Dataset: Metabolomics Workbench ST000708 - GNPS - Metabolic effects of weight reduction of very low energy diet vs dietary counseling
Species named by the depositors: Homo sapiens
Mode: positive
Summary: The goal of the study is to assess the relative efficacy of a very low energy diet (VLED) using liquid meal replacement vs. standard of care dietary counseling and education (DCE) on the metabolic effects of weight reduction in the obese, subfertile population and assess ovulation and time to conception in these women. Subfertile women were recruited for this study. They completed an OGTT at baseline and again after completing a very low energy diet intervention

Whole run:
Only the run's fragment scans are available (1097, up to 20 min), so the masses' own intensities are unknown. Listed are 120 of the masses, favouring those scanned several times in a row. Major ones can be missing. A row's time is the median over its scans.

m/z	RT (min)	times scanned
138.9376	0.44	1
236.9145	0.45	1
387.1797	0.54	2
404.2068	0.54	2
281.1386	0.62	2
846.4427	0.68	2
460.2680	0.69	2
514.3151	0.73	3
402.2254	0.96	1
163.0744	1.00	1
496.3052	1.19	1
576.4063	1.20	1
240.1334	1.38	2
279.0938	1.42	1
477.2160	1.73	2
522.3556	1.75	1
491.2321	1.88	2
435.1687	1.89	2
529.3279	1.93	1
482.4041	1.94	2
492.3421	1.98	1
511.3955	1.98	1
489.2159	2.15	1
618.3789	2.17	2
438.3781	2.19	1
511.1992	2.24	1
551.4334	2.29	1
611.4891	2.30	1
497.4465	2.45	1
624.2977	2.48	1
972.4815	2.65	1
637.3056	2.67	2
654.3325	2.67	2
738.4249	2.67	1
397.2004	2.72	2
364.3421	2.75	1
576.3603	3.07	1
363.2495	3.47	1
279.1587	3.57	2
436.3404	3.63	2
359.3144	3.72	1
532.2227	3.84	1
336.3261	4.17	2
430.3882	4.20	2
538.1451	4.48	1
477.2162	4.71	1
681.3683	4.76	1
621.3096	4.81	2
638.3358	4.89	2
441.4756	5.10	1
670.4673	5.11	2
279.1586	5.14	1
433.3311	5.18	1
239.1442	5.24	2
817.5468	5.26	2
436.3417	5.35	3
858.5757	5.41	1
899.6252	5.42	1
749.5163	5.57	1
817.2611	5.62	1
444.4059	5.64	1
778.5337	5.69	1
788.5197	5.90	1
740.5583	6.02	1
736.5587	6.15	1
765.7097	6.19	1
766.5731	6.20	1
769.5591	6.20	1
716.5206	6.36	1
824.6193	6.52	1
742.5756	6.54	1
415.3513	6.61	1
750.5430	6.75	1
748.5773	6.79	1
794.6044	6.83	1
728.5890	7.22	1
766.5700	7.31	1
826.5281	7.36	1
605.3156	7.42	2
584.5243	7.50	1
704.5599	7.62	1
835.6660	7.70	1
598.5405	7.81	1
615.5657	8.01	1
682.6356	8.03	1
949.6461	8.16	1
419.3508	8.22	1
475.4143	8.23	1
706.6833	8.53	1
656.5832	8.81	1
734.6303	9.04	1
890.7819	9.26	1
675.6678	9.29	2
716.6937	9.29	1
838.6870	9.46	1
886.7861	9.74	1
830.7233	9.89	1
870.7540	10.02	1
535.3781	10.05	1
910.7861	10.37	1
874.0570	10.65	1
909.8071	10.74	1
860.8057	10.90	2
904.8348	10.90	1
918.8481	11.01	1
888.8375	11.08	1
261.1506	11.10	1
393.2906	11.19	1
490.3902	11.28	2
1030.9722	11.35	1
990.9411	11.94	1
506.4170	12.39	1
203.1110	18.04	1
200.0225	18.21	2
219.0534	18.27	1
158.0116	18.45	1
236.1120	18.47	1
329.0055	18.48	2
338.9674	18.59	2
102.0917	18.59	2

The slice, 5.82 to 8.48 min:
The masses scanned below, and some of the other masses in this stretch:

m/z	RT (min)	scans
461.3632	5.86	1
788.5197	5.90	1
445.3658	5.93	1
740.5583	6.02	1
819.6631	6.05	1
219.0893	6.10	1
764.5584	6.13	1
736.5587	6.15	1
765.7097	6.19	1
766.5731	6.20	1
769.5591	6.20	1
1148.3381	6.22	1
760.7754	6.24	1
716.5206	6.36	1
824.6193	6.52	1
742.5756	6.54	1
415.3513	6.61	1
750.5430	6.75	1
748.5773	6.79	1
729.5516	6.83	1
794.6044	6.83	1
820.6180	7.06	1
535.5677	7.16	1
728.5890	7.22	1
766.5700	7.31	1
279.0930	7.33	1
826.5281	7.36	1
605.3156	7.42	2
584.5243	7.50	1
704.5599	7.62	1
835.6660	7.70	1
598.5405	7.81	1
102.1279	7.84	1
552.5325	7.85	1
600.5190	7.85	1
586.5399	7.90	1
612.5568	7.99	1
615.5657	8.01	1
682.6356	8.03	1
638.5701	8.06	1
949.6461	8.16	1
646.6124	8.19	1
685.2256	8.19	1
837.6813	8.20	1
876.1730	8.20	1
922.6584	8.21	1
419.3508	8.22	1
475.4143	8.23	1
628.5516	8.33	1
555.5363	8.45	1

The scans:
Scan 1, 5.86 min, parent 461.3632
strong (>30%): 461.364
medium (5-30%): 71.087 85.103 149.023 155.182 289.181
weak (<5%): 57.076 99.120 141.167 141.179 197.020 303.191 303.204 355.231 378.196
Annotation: Best ion formula, uncertain: C29H49O4+. The call may need more than this one scan.

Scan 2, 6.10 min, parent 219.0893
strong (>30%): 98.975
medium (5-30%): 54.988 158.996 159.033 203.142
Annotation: Reads as metal adduct ion.

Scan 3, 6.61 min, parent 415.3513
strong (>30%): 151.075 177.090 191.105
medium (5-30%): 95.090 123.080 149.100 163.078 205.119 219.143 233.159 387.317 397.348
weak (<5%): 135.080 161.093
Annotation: Ranked ion formulas (unconfirmed): C23H47N2O4+ 0.18.

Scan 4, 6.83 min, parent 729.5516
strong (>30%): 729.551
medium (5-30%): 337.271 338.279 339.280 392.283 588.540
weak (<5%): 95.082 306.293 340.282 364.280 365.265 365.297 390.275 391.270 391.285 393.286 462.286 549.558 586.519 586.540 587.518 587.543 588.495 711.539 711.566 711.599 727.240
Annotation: Losses from the precursor: H2O to 711.539. Ranked ion formulas (unconfirmed): C40H78N2O7P+ 0.21.

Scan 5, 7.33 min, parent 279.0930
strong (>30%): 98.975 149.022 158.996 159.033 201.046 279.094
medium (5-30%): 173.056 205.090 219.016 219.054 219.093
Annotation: Composition C18H16OP+; not identified further. Much of the strong signal is not assigned to this ion.

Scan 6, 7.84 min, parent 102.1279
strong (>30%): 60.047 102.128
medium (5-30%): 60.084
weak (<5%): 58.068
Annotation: Best ion formula, uncertain: C6H16N+.

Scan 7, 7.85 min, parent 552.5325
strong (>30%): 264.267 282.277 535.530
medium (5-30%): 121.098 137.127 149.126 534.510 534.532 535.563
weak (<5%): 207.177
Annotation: The fragments point to ceramide: Cer 18:1;O2/17:0, C35H69NO3, [M+H]+.
Peak formulas, by exact mass:
  m/z 282.277 C18H36NO+
  m/z 264.267 C18H34N+

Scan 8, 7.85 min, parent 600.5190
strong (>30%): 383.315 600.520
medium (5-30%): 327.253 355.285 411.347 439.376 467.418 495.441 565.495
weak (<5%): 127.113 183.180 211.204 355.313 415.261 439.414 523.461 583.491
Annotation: triacylglycerol; TG 32:0; C35H66O6; [M+NH4]+.
Peak formulas, by exact mass:
  m/z 600.520 precursor
  m/z 583.491 C35H67O6+ (loss of NH3)
  m/z 495.441 C31H59O4+ (loss of C4H11NO2)
  m/z 439.414 C28H55O3+ (loss of C7H15NO3)
  m/z 439.376 C27H51O4+ (loss of C8H19NO2)
  m/z 411.347 C25H47O4+ (loss of C10H23NO2)
  m/z 383.315 C23H43O4+
  m/z 355.285 C21H39O4+
  m/z 327.253 C19H35O4+

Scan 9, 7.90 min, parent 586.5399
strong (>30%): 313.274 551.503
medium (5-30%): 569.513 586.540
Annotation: Fragments are those of a diacylglycerol. Mass fits DG 16:0_16:0, C35H68O5, as [M+NH4]+.
Peak formulas, by exact mass:
  m/z 586.540 precursor
  m/z 569.513 C35H69O5+ (loss of NH3)
  m/z 551.503 C35H67O4+ (loss of H2O + NH3)
  m/z 313.274 C19H37O3+

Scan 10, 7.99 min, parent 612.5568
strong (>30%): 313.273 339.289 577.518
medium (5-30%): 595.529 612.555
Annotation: DG 16:0_18:1, C37H70O5, [M+NH4]+; diacylglycerol by its class-specific fragments.
Peak formulas, by exact mass:
  m/z 612.555 precursor
  m/z 595.529 C37H71O5+ (loss of NH3)
  m/z 577.518 C37H69O4+ (loss of H2O + NH3)
  m/z 339.289 C21H39O3+
  m/z 313.273 C19H37O3+

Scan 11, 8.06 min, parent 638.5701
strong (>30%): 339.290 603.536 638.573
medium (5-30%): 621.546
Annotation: Lipid: DG 18:1_18:1 (C39H72O5, [M+NH4]+).
Peak formulas, by exact mass:
  m/z 638.573 precursor
  m/z 621.546 C39H73O5+ (loss of NH3)
  m/z 603.536 C39H71O4+ (loss of H2O + NH3)
  m/z 339.290 C21H39O3+

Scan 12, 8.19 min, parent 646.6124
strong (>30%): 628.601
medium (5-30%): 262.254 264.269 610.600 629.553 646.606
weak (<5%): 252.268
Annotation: Ion C42H80NO3+, likely [M+H]+ of C42H79NO3; structure open. Likely class: Sphingolipids.
Peak formulas, by exact mass:
  m/z 646.606 precursor
  m/z 628.601 C42H78NO2+ (loss of H2O)
  m/z 264.269 C18H34N+
  m/z 262.254 C18H32N+

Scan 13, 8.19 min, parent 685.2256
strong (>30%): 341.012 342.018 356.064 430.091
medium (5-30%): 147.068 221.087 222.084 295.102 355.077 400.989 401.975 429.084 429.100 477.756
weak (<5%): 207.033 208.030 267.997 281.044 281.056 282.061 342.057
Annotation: Reads as siloxane background ion.

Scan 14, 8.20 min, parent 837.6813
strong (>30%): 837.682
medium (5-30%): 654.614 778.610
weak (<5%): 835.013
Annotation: Lipid SM 42:1;O2 (C47H95N2O6P, [M+Na]+); chains and positions are not fixed.
Peak formulas, by exact mass:
  m/z 837.682 precursor
  m/z 778.610 C44H86NNaO6P+ (loss of C3H9N)

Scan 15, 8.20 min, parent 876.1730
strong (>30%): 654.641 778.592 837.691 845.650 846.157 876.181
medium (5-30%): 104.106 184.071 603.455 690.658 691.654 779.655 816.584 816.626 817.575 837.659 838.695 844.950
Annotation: Losses from the precursor: CH2O to 846.157. Small ions: 104.106 C5H14NO+.

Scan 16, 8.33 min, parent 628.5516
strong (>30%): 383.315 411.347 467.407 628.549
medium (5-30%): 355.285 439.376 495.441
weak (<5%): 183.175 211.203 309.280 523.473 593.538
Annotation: Lipid: TG 34:0 (C37H70O6, [M+NH4]+).
Peak formulas, by exact mass:
  m/z 628.549 precursor
  m/z 495.441 C31H59O4+ (loss of C6H15NO2)
  m/z 467.407 C29H55O4+ (loss of C8H19NO2)
  m/z 439.376 C27H51O4+ (loss of C10H23NO2)
  m/z 411.347 C25H47O4+
  m/z 383.315 C23H43O4+
  m/z 355.285 C21H39O4+
  m/z 183.175 C12H23O+

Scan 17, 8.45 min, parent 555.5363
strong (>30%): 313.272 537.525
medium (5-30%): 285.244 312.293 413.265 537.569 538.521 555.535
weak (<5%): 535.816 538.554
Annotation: Composition C35H71O4+; not identified further. Likely class: Glycerolipids.
Peak formulas, by exact mass:
  m/z 555.535 precursor
  m/z 537.525 C35H69O3+ (loss of H2O)
  m/z 313.272 C19H37O3+

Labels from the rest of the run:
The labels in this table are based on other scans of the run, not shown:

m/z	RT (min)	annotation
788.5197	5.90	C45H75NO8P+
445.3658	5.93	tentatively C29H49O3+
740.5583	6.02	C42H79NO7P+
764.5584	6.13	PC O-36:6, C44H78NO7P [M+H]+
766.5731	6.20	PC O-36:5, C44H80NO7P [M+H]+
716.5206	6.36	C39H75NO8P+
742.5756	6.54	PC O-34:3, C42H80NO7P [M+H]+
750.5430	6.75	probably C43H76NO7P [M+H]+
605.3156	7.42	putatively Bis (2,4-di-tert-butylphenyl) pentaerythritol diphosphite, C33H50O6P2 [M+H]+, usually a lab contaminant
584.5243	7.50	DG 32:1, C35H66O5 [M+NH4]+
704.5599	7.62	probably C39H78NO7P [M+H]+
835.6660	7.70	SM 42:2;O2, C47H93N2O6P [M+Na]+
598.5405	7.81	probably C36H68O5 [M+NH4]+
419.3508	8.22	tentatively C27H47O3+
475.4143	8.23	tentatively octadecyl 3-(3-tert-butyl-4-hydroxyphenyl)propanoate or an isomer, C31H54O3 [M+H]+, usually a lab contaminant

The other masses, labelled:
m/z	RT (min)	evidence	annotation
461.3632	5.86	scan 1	tentatively C29H49O4+
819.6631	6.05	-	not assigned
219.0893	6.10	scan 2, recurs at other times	probably a metal adduct ion (perhaps background, or a peak's tail)
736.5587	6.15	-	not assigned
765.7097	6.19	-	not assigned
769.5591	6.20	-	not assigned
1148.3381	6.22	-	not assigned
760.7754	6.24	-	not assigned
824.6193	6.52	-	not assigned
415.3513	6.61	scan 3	not assigned
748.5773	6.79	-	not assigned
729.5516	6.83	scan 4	not assigned
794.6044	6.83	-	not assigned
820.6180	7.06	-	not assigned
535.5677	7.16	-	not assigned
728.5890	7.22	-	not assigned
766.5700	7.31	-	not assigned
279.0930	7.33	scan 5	probably C18H16OP+ (the spectrum may be mixed)
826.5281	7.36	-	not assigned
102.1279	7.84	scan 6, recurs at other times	tentatively C6H16N+ (perhaps background, or a peak's tail)
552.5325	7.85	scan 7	Cer 18:1;O2/17:0, C35H69NO3 [M+H]+
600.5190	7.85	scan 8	TG 32:0, C35H66O6 [M+NH4]+
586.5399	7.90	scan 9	DG 16:0_16:0, C35H68O5 [M+NH4]+
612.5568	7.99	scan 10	DG 16:0_18:1, C37H70O5 [M+NH4]+
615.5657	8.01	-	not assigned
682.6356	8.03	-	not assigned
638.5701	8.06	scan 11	DG 18:1_18:1, C39H72O5 [M+NH4]+
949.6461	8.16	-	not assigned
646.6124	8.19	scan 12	probably C42H79NO3 [M+H]+
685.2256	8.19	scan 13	probably a siloxane background ion
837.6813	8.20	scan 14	SM 42:1;O2, C47H95N2O6P [M+Na]+
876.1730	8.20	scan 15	not assigned
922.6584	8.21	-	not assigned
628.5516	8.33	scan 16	TG 34:0, C37H70O6 [M+NH4]+
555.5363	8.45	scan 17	C35H71O4+